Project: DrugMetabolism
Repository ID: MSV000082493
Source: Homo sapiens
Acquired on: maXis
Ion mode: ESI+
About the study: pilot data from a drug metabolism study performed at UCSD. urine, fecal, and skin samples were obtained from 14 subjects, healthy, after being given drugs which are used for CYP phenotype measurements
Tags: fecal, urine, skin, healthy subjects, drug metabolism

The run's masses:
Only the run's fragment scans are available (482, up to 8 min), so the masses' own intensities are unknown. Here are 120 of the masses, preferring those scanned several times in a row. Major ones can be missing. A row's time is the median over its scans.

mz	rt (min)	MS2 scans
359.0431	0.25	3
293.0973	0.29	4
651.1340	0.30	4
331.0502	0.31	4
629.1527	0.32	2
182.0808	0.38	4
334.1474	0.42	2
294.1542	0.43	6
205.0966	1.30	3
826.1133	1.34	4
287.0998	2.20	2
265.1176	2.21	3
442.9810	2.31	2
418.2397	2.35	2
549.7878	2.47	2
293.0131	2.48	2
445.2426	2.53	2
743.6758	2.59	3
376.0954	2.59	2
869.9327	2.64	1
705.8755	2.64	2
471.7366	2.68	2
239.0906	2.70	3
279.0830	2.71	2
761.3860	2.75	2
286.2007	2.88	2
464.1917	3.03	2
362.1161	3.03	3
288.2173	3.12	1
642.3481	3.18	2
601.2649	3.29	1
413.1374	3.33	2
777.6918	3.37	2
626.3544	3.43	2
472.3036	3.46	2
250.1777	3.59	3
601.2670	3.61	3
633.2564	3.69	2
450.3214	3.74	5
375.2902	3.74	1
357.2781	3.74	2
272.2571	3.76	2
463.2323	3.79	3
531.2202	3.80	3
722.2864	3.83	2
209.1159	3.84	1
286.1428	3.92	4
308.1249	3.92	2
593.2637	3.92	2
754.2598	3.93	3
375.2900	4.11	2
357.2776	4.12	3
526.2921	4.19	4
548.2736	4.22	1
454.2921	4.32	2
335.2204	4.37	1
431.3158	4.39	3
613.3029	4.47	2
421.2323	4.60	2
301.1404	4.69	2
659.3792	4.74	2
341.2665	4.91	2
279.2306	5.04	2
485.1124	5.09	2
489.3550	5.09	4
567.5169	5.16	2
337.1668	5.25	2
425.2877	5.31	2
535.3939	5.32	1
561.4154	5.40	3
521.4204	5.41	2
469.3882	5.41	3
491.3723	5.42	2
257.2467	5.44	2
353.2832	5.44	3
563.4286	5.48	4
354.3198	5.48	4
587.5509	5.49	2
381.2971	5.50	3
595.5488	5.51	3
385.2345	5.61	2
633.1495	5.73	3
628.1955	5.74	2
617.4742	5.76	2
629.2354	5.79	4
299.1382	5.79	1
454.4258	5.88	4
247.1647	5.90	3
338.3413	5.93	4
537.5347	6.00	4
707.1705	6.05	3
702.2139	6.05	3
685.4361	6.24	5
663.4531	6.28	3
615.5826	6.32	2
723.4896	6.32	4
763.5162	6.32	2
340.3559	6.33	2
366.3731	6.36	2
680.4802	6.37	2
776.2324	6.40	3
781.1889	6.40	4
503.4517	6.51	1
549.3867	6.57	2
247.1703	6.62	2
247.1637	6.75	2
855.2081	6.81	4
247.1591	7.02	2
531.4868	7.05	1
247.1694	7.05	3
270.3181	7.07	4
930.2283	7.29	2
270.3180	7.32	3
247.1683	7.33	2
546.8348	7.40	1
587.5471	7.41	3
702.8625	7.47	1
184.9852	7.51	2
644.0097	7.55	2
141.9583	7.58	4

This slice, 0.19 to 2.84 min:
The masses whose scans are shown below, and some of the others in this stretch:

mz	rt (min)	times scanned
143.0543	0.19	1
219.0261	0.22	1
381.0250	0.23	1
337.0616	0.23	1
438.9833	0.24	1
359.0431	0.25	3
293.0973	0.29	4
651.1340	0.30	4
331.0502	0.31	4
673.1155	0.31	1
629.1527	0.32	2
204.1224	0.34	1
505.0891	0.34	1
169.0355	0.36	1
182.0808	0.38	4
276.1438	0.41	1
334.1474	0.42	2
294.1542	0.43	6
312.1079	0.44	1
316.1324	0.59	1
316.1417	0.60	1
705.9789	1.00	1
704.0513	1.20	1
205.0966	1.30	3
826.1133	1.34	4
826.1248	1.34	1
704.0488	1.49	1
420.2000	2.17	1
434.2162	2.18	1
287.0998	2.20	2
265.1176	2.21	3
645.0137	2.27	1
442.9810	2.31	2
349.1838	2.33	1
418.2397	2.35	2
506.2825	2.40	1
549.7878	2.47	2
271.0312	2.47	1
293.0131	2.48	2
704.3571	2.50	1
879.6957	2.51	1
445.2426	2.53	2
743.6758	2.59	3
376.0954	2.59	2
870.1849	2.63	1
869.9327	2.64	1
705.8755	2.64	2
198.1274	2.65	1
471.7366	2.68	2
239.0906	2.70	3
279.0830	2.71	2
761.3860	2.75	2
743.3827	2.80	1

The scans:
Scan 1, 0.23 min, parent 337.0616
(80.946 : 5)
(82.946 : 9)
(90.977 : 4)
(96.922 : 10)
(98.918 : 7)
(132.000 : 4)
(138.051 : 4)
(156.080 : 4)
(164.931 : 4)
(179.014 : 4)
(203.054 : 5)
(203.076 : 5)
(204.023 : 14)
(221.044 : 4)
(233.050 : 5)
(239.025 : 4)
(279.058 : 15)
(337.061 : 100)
Ion formula probably C10H9N8O6+. This scan alone may not settle the call.

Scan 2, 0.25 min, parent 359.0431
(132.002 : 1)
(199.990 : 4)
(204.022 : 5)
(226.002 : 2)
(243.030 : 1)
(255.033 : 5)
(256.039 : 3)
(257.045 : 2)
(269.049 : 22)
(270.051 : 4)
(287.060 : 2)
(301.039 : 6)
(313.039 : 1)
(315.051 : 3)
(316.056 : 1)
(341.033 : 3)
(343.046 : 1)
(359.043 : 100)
Mass differences fit H2O to 341.033, CO2 to 315.051. Ranked ion formulas (unconfirmed): C17H12ClN2O5+ 0.24. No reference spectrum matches.

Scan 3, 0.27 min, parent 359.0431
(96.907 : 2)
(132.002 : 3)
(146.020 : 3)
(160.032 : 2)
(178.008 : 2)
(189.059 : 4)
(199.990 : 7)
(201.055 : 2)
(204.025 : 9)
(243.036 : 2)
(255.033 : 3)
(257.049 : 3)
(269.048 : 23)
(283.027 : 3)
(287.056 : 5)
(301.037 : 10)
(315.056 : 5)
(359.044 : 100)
Mass differences fit CO2 to 315.056. Ranked ion formulas (unconfirmed): C15H11N4O5S+ 0.30. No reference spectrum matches.

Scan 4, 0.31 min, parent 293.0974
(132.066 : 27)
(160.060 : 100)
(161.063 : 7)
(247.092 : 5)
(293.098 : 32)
Level 2: EDTA | C10H16N2O8 | [M+H]+ | O=C(O)CN(CCN(CC(=O)O)CC(=O)O)CC(=O)O. Compound class: Organic acids and derivatives / Carboxylic acids and derivatives.
Peak assignments: m/z 293.098 precursor | m/z 247.092 C9H15N2O6+ loss of CH2O2 | m/z 160.060 C6H10NO4+ from *CCN(CC(=O)O)CC(=O)O | m/z 132.066 C5H10NO3+ loss of C5H7NO5

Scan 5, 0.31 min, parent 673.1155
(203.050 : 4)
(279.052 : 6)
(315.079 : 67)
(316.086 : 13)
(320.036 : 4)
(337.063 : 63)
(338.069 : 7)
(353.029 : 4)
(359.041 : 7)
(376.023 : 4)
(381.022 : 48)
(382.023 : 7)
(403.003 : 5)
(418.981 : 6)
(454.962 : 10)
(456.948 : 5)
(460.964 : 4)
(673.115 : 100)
Possibly a dimer of the ion at 337.063. Ranked ion formulas (unconfirmed): C27H30O18P+ 0.14. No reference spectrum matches.

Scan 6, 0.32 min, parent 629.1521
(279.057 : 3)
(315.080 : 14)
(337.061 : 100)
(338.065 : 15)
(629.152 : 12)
Ranked ion formulas (unconfirmed): C30H29O15+ 0.20. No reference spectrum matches.

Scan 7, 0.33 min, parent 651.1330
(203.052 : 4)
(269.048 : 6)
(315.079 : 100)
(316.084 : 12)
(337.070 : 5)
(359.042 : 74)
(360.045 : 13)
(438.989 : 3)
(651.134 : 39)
Ranked ion formulas (unconfirmed): C30H28NaO15+ 0.10. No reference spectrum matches.

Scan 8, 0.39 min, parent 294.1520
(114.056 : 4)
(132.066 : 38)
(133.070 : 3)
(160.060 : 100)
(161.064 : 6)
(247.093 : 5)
Likely formula C12H23NO7 ([M+H]+, ion C12H24NO7+). Likely class: Carboxylic acids and derivatives.
Peak assignments: m/z 160.060 C6H10NO4+ loss of C6H14O3 | m/z 132.066 C5H10NO3+ loss of C7H14O4

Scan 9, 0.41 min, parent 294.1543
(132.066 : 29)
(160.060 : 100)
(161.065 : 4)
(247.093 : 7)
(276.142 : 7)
Likely formula C12H23NO7 ([M+H]+, ion C12H24NO7+). Likely class: Carboxylic acids and derivatives.
Peak assignments: m/z 276.142 C12H22NO6+ loss of H2O | m/z 160.060 C6H10NO4+ loss of C6H14O3 | m/z 132.066 C5H10NO3+ loss of C7H14O4

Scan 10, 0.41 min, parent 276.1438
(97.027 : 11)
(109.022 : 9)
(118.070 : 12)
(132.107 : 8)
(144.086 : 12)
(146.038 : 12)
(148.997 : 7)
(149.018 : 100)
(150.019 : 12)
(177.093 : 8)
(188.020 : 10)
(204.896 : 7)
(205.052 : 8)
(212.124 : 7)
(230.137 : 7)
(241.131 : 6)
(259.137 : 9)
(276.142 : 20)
Ion formula probably C12H22NO6+. This ion alone may not settle the call. Much of the strong signal is not assigned to this ion.

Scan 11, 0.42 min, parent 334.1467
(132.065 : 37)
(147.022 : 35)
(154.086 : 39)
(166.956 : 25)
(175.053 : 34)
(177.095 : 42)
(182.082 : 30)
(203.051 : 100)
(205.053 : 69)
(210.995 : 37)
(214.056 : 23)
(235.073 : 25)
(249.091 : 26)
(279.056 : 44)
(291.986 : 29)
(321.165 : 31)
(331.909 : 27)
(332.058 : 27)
Mass differences fit C6H12O6 to 154.086. Low-mass fragments fit 132.065 C5H10NO3+. Formula: undetermined. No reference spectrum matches.

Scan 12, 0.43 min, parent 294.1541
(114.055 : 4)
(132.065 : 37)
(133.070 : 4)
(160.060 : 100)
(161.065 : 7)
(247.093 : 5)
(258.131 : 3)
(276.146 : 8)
Likely formula C12H23NO7 ([M+H]+, ion C12H24NO7+). Likely class: Carboxylic acids and derivatives.
Peak assignments: m/z 276.146 C12H22NO6+ loss of H2O | m/z 160.060 C6H10NO4+ loss of C6H14O3 | m/z 132.065 C5H10NO3+ loss of C7H14O4 | m/z 114.055 C5H8NO2+ loss of C7H16O5

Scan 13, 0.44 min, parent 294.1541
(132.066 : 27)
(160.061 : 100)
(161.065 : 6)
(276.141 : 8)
Likely formula C12H23NO7 ([M+H]+, ion C12H24NO7+). Likely class: Carboxylic acids and derivatives.
Peak assignments: m/z 276.141 C12H22NO6+ loss of H2O | m/z 160.061 C6H10NO4+ loss of C6H14O3 | m/z 132.066 C5H10NO3+ loss of C7H14O4

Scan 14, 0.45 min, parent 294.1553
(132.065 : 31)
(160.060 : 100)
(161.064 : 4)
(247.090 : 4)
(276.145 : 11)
Likely formula C12H23NO7 ([M+H]+, ion C12H24NO7+). Likely class: Carboxylic acids and derivatives.
Peak assignments: m/z 276.145 C12H22NO6+ loss of H2O | m/z 160.060 C6H10NO4+ loss of C6H14O3 | m/z 132.065 C5H10NO3+ loss of C7H14O4

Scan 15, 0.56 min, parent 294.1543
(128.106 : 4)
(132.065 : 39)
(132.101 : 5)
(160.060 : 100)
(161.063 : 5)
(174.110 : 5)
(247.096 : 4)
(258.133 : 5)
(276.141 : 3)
Likely formula C12H23NO7 ([M+H]+, ion C12H24NO7+). Likely class: Carboxylic acids and derivatives.
Peak assignments: m/z 258.133 C12H20NO5+ loss of 2 H2O | m/z 160.060 C6H10NO4+ loss of C6H14O3 | m/z 132.101 C6H14NO2+ loss of C6H10O5 | m/z 132.065 C5H10NO3+ loss of C7H14O4

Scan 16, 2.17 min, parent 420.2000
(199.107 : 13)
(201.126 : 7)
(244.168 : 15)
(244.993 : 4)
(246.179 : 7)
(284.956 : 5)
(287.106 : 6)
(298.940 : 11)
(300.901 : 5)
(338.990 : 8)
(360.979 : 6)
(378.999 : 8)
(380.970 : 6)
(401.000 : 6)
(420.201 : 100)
[M+H]+ of C22H29NO7; a weak lead is O=C(O)C1OC(Oc2ccc3c(c2)C24CCCCC2C(C3)NCC4)C(O)C(O)C1O or something close to it.

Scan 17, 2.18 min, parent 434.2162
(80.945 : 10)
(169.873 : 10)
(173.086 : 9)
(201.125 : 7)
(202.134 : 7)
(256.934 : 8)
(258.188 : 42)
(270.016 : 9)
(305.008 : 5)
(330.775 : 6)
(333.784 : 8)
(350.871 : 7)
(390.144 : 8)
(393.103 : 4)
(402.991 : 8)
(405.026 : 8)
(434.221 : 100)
Composition C23H32NO7+; not identified further. This scan alone may not settle the call.

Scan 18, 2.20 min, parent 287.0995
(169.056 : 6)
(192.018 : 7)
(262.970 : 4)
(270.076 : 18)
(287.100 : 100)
Ion formula probably C13H16N2NaO4+. This scan alone may not settle the call.
Peak assignments: m/z 287.100 precursor | m/z 270.076 C13H13NNaO4+ loss of NH3
Ranked candidates for C13H16N2O4 [M+Na]+: Phenylacetylglutamine, NC(=O)CCC(NC(=O)Cc1ccccc1)C(=O)O 14% | other 86%

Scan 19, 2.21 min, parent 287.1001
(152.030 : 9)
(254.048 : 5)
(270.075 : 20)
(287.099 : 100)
[M+Na]+ of C13H16N2O4; a weak lead is Phenylacetylglutamine, NC(=O)CCC(NC(=O)Cc1ccccc1)C(=O)O or something close to it. Likely class: Carboxylic acids and derivatives. This scan alone may not settle the call.
Peak assignments: m/z 287.099 precursor | m/z 270.075 C13H13NNaO4+ loss of NH3
Ranked candidates for C13H16N2O4 [M+Na]+: Phenylacetylglutamine, NC(=O)CCC(NC(=O)Cc1ccccc1)C(=O)O 40% | Phenylacetylisoglutamine, NC(=O)C(CCC(=O)O)NC(=O)Cc1ccccc1 10% | other 50%

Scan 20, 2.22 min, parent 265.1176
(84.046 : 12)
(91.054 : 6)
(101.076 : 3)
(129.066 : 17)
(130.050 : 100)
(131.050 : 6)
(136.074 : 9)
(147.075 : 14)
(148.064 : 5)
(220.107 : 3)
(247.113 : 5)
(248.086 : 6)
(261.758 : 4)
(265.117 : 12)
Appears at about the same time as scan 19, and together they fit one molecule, C13H16N2O4, as [M+Na]+ there and [M+H]+ here. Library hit: Phenylacetylglutamine; C13H16N2O4; [M+H]+; N=C(O)CCC(N=C(O)Cc1ccccc1)C(=O)O. Stereochemistry is not determined. (Organic acids and derivatives / Carboxylic acids and derivatives).
Peak assignments: m/z 265.117 precursor | m/z 147.075 C5H11N2O3+ loss of C8H6O | m/z 131.050 C9H7O+ loss of C4H10N2O3 | m/z 130.050 C5H8NO3+ from *C(CCC(=N)O)C(=O)O | m/z 129.066 C5H9N2O2+ loss of C8H8O2 | m/z 91.054 C7H7+ benzyl/tropylium | m/z 84.046 C4H6NO+ loss of C9H11NO3

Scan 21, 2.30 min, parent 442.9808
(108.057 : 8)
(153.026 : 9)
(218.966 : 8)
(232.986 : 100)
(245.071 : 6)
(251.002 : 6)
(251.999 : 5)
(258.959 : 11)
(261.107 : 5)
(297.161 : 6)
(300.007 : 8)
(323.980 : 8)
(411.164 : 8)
Likely inorganic or metal-containing ion. This scan alone may not settle the call.

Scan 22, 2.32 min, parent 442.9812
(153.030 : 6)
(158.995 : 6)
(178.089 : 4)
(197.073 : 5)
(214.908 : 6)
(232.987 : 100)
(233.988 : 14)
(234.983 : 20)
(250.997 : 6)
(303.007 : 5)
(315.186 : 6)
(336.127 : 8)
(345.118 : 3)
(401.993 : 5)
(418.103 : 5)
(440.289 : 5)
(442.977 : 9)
Likely inorganic or metal-containing ion.

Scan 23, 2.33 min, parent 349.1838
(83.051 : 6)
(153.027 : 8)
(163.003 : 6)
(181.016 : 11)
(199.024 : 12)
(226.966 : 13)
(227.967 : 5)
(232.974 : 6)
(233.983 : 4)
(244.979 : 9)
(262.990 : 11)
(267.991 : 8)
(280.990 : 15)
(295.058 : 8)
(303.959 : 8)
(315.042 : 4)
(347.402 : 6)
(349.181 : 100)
Ion formula probably C14H30NaO8+. This ion alone may not settle the call.

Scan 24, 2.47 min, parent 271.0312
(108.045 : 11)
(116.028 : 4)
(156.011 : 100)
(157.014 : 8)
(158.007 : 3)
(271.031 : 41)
[M+H]+, C9H10N4O2S2, Cc1nnc(NS(=O)(=O)c2ccc(N)cc2)s1, sulfamethizole [level 2] A positional isomer or stereoisomer could give the same spectrum. Belongs to Benzene and substituted derivatives.
Peak assignments: m/z 271.031 precursor | m/z 156.011 C6H6NO2S+ from *S(=O)(=O)c1ccc(N)cc1 | m/z 116.028 C3H6N3S+ loss of C6H5NO2S | m/z 108.045 C6H6NO+ loss of C3H5N3OS2

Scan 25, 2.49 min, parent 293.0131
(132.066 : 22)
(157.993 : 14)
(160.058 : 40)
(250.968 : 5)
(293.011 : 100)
Appears at about the same time as scan 24, and together they fit one molecule, C9H10N4O2S2, as [M+H]+ there and [M+Na]+ here. The ion is then C9H10N4NaO2S2+.
Peak assignments: m/z 293.011 precursor | m/z 250.968 C6H4N4NaO2S2+ loss of C3H6

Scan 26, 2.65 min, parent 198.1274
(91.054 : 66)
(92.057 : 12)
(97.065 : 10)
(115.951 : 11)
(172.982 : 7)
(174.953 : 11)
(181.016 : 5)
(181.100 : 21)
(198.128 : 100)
Composition C14H16N+; not identified further. Likely class: Benzene and substituted derivatives. This scan alone may not settle the call.
Peak assignments: m/z 198.128 precursor | m/z 181.100 C14H13+ loss of NH3 | m/z 91.054 C7H7+ loss of C7H9N

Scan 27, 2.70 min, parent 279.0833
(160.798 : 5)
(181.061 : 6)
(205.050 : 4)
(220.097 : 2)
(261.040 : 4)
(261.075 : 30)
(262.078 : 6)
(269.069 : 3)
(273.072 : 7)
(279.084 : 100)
Ion formula probably C12H16NaO6+. This scan alone may not settle the call.
Peak assignments: m/z 279.084 precursor | m/z 261.075 C12H14NaO5+ loss of H2O | m/z 205.050 C11H9O4+

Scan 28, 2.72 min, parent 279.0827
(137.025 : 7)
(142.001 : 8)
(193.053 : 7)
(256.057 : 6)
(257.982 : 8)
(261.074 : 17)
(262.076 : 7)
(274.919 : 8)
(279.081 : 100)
Ion formula probably C12H16NaO6+. This scan alone may not settle the call.

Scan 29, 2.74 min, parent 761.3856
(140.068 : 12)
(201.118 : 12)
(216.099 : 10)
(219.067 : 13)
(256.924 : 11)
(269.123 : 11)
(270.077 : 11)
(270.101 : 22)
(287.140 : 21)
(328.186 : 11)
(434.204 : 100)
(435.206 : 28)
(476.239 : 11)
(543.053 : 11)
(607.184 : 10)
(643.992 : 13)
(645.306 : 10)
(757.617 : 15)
Ion formula probably C32H66KO17+. This ion alone may not settle the call. Much of the strong signal is not assigned to this ion.

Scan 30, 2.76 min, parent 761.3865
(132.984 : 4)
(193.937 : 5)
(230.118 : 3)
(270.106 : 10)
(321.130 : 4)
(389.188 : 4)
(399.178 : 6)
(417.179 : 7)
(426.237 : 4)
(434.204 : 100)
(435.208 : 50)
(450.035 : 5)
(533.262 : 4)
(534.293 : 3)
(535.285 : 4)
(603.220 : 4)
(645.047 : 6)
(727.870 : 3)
Ion formula probably C38H54N6NaO9+.

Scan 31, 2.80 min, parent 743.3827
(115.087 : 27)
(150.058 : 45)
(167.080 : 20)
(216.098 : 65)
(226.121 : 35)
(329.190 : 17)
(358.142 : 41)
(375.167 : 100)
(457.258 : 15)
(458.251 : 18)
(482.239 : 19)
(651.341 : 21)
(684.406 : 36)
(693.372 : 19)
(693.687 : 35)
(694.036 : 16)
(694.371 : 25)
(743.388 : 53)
Low-mass fragments fit 115.087 C5H11N2O+. Ranked ion formulas (unconfirmed): C44H52N6O3P+ 0.33. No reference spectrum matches.

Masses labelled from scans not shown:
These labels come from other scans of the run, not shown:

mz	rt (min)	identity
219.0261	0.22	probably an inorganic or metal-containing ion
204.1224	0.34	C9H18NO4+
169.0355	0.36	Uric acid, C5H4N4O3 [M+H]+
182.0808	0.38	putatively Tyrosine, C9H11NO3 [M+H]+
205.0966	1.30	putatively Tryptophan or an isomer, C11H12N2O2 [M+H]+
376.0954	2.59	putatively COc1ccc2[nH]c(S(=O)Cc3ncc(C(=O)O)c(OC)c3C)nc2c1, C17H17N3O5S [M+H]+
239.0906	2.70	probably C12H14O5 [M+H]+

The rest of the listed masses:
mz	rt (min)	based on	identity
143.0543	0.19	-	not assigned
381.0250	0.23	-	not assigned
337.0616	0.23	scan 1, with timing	tentatively C10H9N8O6+, though it may just be [M+2Na-H]+ of the molecule that gives 293.0973 (putatively EDTA), usually a lab contaminant
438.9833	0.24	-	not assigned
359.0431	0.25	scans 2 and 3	not assigned
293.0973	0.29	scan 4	putatively EDTA, C10H16N2O8 [M+H]+, usually a lab contaminant
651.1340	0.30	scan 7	not assigned
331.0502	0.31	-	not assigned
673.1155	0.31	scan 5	not assigned
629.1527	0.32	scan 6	not assigned
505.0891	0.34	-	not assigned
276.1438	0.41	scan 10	tentatively C12H22NO6+ (the spectrum may be mixed)
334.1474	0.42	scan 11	not assigned
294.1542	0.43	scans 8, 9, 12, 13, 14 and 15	probably C12H23NO7 [M+H]+
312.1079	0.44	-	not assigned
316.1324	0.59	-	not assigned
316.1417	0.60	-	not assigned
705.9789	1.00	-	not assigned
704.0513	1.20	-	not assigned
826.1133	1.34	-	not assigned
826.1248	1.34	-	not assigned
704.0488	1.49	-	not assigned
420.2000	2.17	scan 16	tentatively O=C(O)C1OC(Oc2ccc3c(c2)C24CCCCC2C(C3)NCC4)C(O)C(O)C1O or an isomer, C22H29NO7 [M+H]+
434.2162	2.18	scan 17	probably C23H32NO7+
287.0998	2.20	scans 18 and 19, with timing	probably [M+Na]+ of the molecule that gives 265.1176 (putatively Phenylacetylglutamine)
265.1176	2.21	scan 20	putatively Phenylacetylglutamine, C13H16N2O4 [M+H]+
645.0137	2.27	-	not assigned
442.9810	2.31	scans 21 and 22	probably an inorganic or metal-containing ion
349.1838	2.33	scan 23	tentatively C14H30NaO8+
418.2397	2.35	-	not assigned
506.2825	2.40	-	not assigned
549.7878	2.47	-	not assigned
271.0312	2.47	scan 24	putatively sulfamethizole, C9H10N4O2S2 [M+H]+, often an added standard
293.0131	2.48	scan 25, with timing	probably [M+Na]+ of the molecule that gives 271.0312 (putatively sulfamethizole), often an added standard
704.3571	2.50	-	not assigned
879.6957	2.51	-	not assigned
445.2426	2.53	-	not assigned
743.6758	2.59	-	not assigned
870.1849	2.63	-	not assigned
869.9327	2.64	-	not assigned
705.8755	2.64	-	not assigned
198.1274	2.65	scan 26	probably C14H16N+
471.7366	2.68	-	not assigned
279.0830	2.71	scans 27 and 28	tentatively C12H16NaO6+
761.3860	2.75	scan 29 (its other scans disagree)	tentatively C32H66KO17+ (the spectrum may be mixed)
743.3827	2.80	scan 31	not assigned

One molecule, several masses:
- At 2.21 min, 2 masses probably come from one molecule, putatively Phenylacetylglutamine (C13H16N2O4): 265.1176 [M+H]+ and 287.0998 [M+Na]+.
- At 2.47 min, 2 masses probably come from one molecule, putatively sulfamethizole (C9H10N4O2S2), often an added standard: 271.0312 [M+H]+ and 293.0131 [M+Na]+.